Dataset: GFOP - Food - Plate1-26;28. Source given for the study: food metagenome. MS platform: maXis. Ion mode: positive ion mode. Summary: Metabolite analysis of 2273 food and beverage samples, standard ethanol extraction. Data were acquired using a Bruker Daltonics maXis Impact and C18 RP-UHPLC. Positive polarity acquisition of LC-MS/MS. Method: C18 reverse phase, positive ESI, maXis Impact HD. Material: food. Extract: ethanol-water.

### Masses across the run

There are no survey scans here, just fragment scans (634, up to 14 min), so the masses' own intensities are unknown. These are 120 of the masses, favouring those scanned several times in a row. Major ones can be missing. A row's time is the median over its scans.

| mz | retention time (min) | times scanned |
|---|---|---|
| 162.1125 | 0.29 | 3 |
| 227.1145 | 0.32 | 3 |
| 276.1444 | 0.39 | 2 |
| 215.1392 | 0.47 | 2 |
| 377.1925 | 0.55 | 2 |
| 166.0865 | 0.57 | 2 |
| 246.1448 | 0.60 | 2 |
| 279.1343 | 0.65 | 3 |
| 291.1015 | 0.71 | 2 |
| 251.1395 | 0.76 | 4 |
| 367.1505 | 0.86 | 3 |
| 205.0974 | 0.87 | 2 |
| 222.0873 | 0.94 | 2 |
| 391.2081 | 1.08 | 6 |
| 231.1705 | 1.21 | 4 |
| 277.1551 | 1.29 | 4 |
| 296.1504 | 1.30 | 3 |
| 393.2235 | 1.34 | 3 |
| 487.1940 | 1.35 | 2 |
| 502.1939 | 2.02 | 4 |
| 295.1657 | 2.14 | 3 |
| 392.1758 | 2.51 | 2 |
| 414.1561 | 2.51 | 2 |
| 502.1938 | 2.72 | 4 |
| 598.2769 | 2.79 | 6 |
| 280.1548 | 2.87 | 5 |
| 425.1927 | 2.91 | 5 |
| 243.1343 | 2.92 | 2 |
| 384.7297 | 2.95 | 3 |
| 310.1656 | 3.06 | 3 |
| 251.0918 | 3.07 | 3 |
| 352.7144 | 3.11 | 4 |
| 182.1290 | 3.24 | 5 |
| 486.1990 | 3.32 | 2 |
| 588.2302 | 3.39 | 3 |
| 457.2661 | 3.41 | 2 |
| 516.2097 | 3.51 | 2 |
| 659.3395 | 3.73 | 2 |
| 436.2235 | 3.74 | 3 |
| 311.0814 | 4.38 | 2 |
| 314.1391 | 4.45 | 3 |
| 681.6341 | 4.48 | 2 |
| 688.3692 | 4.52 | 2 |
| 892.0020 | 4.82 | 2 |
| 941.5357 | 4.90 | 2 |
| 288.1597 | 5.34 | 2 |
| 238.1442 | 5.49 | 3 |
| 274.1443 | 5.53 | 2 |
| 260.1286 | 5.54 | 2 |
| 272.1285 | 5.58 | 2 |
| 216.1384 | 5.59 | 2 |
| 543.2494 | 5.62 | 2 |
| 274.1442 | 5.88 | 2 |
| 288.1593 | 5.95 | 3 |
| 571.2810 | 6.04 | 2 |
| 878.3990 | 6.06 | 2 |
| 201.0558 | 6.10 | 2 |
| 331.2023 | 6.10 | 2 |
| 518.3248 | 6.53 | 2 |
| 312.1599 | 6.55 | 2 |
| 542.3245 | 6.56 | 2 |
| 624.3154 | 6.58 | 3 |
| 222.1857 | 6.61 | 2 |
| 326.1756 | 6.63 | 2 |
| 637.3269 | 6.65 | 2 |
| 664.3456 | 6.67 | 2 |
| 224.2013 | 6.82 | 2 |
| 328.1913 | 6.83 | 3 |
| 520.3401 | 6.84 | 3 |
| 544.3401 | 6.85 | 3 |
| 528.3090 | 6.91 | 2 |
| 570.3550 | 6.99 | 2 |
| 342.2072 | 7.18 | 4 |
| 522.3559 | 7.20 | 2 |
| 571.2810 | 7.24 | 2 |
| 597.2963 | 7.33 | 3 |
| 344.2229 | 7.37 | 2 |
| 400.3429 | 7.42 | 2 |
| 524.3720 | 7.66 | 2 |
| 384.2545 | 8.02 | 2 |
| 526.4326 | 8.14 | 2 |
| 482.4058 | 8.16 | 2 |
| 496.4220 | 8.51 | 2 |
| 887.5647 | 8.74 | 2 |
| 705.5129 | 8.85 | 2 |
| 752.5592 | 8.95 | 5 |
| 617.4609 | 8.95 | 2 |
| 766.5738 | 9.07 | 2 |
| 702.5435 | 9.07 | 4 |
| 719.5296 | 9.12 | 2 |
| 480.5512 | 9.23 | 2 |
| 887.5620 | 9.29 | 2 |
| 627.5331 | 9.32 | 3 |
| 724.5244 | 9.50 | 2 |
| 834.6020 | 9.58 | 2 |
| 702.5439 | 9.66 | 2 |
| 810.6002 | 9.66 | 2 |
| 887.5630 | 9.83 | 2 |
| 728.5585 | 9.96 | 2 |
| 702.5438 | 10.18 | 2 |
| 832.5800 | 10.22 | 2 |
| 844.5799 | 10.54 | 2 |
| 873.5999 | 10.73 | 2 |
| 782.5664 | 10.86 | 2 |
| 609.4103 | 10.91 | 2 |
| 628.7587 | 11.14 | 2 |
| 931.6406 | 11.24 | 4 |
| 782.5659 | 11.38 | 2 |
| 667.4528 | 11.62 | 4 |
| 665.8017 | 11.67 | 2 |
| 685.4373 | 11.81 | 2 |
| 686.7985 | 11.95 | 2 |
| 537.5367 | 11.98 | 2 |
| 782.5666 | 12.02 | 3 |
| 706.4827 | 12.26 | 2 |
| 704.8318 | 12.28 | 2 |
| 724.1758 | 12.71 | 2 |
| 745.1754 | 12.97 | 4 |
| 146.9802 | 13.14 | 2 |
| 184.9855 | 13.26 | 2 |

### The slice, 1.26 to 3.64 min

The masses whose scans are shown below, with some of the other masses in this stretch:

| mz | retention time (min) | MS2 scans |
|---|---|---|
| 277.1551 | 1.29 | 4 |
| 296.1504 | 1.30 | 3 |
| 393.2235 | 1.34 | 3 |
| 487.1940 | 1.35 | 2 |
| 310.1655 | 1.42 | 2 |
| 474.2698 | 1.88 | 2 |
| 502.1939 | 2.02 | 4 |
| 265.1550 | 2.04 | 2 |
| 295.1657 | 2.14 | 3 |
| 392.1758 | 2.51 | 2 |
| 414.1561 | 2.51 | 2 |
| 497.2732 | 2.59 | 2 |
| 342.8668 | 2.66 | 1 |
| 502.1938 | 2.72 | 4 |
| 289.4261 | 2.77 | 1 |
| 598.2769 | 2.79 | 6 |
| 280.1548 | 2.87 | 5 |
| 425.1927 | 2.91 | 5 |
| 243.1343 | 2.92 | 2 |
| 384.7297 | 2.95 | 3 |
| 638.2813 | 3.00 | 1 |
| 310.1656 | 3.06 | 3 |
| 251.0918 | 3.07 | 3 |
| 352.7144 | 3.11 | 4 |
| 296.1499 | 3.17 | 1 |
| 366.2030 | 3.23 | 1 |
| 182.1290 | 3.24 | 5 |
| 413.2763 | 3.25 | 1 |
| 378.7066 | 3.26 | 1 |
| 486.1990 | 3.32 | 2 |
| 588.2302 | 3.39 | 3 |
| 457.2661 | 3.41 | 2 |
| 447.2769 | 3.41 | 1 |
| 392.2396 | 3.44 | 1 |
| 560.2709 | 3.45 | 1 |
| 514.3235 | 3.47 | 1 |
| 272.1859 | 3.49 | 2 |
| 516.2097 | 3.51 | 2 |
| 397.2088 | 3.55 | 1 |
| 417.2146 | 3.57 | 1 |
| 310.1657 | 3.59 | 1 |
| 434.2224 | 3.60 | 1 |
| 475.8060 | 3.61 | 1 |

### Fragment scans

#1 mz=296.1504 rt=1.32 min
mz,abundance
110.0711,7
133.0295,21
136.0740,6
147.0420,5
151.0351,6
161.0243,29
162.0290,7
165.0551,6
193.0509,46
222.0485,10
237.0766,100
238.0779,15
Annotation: Losses from the precursor: C3H9N to 237.0766. By mass alone: 110.0711 C5H8N3+. No confident formula. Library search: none.

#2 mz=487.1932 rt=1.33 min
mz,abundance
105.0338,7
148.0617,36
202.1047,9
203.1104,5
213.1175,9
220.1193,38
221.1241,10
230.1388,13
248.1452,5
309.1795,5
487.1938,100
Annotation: Composition C21H31N2O11+; not identified further. This scan alone may not settle the call.

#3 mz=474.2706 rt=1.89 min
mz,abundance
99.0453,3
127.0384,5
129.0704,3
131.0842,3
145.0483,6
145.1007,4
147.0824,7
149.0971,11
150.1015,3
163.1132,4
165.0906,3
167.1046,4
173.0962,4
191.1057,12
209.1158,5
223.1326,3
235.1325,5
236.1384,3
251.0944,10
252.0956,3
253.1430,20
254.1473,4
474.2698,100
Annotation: By mass alone: 145.1007 C11H13+, 129.0704 C10H9+. No confident formula. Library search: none.

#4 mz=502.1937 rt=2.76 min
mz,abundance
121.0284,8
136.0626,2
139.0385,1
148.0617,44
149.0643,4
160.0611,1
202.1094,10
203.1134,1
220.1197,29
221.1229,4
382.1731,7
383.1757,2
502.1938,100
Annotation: Best ion formula, uncertain: C23H28N5O8+.
Fragment ions:
m/z 502.1938 C23H28N5O8+ (precursor)
m/z 382.1731 C16H24N5O6+
m/z 220.1197 C10H14N5O+
m/z 202.1094 C10H12N5+
m/z 148.0617 C6H6N5+
m/z 136.0626 C5H6N5+
m/z 121.0284 C7H5O2+

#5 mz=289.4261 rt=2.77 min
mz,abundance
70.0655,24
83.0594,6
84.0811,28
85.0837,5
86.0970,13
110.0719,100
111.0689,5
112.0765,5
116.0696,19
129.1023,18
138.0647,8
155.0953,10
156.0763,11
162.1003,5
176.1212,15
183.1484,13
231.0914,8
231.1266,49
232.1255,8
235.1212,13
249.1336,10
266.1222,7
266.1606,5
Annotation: By mass alone: 86.0970 C5H12N+, 84.0811 C5H10N+, 70.0655 C4H8N+. No confident formula. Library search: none.

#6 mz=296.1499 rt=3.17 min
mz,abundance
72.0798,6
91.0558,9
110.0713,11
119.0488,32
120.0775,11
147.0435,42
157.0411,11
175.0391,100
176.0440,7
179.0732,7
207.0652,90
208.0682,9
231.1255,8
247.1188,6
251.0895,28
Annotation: Composition C15H22NO5+; not identified further. Class: Cinnamic acids and derivatives.
Fragment ions:
m/z 207.0652 C11H11O4+ (loss of C4H11NO)
m/z 147.0435 C9H7O2+
m/z 119.0488 C8H7O+

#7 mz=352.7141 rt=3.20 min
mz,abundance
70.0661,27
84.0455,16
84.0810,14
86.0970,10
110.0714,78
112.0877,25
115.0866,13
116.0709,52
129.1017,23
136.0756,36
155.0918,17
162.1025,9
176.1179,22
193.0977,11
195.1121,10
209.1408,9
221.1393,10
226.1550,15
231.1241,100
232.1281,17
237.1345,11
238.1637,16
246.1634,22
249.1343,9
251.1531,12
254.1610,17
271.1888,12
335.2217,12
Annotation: By mass alone: 136.0756 C8H10NO+, 116.0709 C5H10NO2+, 115.0866 C5H11N2O+, 110.0714 C5H8N3+, 86.0970 C5H12N+, 84.0810 C5H10N+. No confident formula. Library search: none.

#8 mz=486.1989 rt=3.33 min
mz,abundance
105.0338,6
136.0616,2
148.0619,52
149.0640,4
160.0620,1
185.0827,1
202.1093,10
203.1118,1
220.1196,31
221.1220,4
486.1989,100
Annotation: Best ion formula, uncertain: C23H28N5O7+.
Fragment ions:
m/z 486.1989 C23H28N5O7+ (precursor)
m/z 220.1196 C10H14N5O+
m/z 202.1093 C10H12N5+
m/z 148.0619 C6H6N5+
m/z 136.0616 C5H6N5+
m/z 105.0338 C7H5O+

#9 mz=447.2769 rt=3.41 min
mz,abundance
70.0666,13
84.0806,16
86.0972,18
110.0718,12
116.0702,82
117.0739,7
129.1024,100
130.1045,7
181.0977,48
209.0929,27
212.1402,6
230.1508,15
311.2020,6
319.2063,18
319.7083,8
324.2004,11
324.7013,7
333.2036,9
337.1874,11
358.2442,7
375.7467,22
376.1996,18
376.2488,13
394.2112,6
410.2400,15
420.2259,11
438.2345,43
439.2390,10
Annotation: By mass alone: 129.1024 C6H13N2O+, 116.0702 C5H10NO2+, 110.0718 C5H8N3+, 84.0806 C5H10N+. No confident formula. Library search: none.

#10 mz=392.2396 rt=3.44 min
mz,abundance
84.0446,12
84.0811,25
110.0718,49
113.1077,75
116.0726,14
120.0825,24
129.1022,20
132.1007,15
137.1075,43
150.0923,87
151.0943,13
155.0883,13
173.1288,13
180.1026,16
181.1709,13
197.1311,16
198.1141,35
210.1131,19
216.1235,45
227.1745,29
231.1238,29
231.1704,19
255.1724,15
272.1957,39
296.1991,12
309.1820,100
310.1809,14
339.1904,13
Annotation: By mass alone: 173.1288 C8H17N2O2+, 137.1075 C8H13N2+, 129.1022 C6H13N2O+, 113.1077 C6H13N2+, 110.0718 C5H8N3+, 84.0811 C5H10N+, 84.0446 C4H6NO+. No confident formula. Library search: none.

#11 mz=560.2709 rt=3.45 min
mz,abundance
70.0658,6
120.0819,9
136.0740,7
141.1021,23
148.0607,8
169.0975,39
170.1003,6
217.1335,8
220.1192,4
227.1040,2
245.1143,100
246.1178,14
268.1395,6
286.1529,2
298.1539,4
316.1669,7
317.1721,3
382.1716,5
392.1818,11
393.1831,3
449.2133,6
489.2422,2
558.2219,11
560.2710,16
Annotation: Likely CC(N)C(=O)N1CCCC1C(=O)NC(Cc1ccccc1)C(=O)N1CCCC1C(=O)NC(CCC(=O)O)C(=O)O or a close isomer (C27H37N5O8, [M+H]+). Class: Polypeptides.
Fragment ions:
m/z 560.2710 C27H38N5O8+ (precursor)
m/z 392.1818 C19H26N3O6+
m/z 382.1716 C16H24N5O6+
m/z 268.1395 C10H22NO7+
m/z 245.1143 C10H17N2O5+
m/z 217.1335 C13H17N2O+
m/z 169.0975 C8H13N2O2+
m/z 148.0607 C5H10NO4+
m/z 141.1021 C7H13N2O+
m/z 120.0819 C8H10N+
m/z 70.0658 C4H8N+

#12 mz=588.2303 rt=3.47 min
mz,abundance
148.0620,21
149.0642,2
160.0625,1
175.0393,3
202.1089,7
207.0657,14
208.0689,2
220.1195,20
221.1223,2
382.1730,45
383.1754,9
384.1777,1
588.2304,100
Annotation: Best ion formula, uncertain: C27H34N5O10+.
Fragment ions:
m/z 588.2304 C27H34N5O10+ (precursor)
m/z 382.1730 C16H24N5O6+
m/z 220.1195 C10H14N5O+
m/z 207.0657 C11H11O4+
m/z 202.1089 C10H12N5+
m/z 175.0393 C10H7O3+
m/z 148.0620 C6H6N5+
Ranked candidates for C27H33N5O10 [M+H]+:
COc1cc(C=CC(=O)OCC2OC(OCC(C)=CCNc3ncnc4nc[nH]c34)C(O)C(O)C2O)cc(OC)c1O (in silico) 10%
not listed 90%

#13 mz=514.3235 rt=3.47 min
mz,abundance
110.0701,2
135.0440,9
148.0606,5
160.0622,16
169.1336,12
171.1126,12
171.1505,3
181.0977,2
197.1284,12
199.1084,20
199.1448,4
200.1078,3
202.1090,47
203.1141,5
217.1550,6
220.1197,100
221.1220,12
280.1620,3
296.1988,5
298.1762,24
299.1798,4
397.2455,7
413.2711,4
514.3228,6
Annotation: Best ion formula, uncertain: C24H44N5O7+. This scan alone may not settle the call.
Fragment ions:
m/z 514.3228 C24H44N5O7+ (precursor)
m/z 397.2455 C19H33N4O5+
m/z 298.1762 C14H24N3O4+
m/z 220.1197 C10H14N5O+
m/z 217.1550 C10H21N2O3+
m/z 202.1090 C10H12N5+
m/z 199.1084 C9H15N2O3+
m/z 197.1284 C10H17N2O2+
m/z 171.1126 C8H15N2O2+
m/z 169.1336 C9H17N2O+
m/z 160.0622 C7H6N5+
m/z 148.0606 C5H10NO4+
m/z 135.0440 C8H7O2+

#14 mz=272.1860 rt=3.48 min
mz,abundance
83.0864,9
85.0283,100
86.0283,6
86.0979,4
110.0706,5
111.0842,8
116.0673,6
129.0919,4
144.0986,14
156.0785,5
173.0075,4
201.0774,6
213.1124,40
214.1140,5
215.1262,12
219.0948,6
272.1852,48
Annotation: Composition C14H26NO4+; not identified further. Class: Fatty Acyls. This scan alone may not settle the call.
Fragment ions:
m/z 272.1852 C14H26NO4+ (precursor)
m/z 213.1124 C11H17O4+ (loss of C3H9N)
m/z 129.0919 C7H13O2+
m/z 85.0283 C4H5O2+
m/z 83.0864 C6H11+

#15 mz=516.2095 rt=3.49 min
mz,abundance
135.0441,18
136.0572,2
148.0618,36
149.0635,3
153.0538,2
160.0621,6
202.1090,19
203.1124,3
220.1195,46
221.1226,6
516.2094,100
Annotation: By mass alone: 160.0621 C7H6N5+, 148.0618 C6H6N5+. No confident formula. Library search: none.

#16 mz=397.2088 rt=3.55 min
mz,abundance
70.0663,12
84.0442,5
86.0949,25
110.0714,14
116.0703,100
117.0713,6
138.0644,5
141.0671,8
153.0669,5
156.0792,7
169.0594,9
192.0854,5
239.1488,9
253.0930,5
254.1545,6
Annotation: Likely formula C18H28N4O6 ([M+H]+, ion C18H29N4O6+). Class: Polypeptides.
Fragment ions:
m/z 254.1545 C17H20NO+
m/z 253.0930 C10H13N4O4+
m/z 239.1488 C10H23O6+
m/z 153.0669 C7H9N2O2+
m/z 116.0703 C5H10NO2+
m/z 110.0714 C5H8N3+
m/z 84.0442 C4H6NO+
Ranked candidates for C18H28N4O6 [M+H]+:
CC(C)CC(NC(=O)CNC(=O)C1CCC(=O)N1)C(=O)N1CCCC1C(=O)O (in silico) 14%
CCC(C)C(NC(=O)CNC(=O)C1CCC(=O)N1)C(=O)N1CCCC1C(=O)O (in silico) 6%
not listed 80%

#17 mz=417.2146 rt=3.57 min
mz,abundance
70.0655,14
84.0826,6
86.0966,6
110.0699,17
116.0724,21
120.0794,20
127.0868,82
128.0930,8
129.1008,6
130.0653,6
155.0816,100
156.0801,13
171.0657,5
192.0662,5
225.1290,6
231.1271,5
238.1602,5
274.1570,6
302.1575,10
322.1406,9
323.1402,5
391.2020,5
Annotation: Likely formula C21H28N4O5 ([M+H]+, ion C21H29N4O5+). Class: Polypeptides.
Fragment ions:
m/z 323.1402 C19H19N2O3+
m/z 322.1406 C15H20N3O5+ (loss of C6H9N)
m/z 238.1602 C17H20N+
m/z 192.0662 C10H10NO3+
m/z 171.0657 C8H11O4+
m/z 156.0801 C11H10N+
m/z 155.0816 C7H11N2O2+
m/z 130.0653 C9H8N+
m/z 127.0868 C6H11N2O+
m/z 86.0966 C5H12N+
m/z 70.0655 C4H8N+
Ranked candidates for C21H28N4O5 [M+H]+:
NCC(=O)N1CCCC1C(=O)NC(Cc1ccccc1)C(=O)N1CCCC1C(=O)O (in silico) 21%
not listed 79%

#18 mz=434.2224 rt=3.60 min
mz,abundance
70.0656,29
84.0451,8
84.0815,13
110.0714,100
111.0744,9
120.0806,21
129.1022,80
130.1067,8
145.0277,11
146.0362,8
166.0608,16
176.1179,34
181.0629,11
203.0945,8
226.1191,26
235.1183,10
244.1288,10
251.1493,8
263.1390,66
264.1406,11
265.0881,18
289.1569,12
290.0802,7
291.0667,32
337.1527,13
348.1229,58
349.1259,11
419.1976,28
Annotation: By mass alone: 166.0608 C7H8N3O2+, 129.1022 C6H13N2O+, 120.0806 C8H10N+, 110.0714 C5H8N3+, 84.0815 C5H10N+, 70.0656 C4H8N+. Candidate ion formulas, none certain: C21H32N5O3S+ 0.15. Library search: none.

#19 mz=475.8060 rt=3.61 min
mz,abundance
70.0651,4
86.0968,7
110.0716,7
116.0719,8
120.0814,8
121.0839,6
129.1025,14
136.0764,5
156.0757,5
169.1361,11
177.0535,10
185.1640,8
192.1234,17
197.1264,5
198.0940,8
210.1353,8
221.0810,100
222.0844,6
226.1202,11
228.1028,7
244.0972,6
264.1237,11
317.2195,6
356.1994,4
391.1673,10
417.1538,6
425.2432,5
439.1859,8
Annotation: By mass alone: 129.1025 C6H13N2O+, 120.0814 C8H10N+, 110.0716 C5H8N3+, 86.0968 C5H12N+. No confident formula. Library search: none.

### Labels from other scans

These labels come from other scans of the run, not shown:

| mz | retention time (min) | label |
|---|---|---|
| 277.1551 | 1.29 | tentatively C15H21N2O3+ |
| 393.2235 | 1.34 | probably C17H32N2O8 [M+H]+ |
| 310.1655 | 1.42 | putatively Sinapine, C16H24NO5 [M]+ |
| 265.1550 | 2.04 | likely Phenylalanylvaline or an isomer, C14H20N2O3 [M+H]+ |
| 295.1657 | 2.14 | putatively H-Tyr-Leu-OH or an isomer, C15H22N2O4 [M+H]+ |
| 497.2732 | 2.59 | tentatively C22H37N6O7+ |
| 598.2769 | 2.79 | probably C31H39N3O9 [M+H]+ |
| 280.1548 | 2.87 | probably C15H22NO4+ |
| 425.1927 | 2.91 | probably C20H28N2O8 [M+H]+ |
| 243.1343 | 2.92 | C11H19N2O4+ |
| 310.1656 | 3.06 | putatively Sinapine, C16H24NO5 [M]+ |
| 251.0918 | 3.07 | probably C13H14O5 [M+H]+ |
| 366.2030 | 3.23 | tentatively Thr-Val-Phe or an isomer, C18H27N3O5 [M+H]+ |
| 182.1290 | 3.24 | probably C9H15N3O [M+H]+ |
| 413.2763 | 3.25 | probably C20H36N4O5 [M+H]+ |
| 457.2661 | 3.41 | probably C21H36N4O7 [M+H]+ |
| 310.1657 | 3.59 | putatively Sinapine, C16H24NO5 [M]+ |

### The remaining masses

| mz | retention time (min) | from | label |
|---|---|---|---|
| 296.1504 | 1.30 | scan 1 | not assigned |
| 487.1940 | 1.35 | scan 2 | probably C21H31N2O11+ |
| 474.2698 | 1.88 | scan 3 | not assigned |
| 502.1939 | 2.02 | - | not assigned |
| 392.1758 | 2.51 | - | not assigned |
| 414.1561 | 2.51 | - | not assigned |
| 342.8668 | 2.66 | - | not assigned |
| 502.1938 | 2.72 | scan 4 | tentatively C23H28N5O8+ |
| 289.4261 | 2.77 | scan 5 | not assigned |
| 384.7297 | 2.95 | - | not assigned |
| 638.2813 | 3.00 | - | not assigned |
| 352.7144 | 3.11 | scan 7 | not assigned |
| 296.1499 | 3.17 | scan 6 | C15H22NO5+ |
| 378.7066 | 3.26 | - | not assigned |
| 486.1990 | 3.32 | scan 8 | tentatively C23H28N5O7+ |
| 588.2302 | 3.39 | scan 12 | tentatively C27H34N5O10+ |
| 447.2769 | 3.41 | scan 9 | not assigned |
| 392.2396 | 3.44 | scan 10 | not assigned |
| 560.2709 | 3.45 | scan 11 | likely CC(N)C(=O)N1CCCC1C(=O)NC(Cc1ccccc1)C(=O)N1CCCC1C(=O)NC(CCC(=O)O)C(=O)O or an isomer, C27H37N5O8 [M+H]+ |
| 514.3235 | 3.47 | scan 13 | tentatively C24H44N5O7+ |
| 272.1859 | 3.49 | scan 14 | probably C14H26NO4+ |
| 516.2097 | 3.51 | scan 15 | not assigned |
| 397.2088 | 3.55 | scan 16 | probably C18H28N4O6 [M+H]+ |
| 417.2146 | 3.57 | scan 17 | probably C21H28N4O5 [M+H]+ |
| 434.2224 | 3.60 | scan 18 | not assigned |
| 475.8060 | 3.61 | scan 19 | not assigned |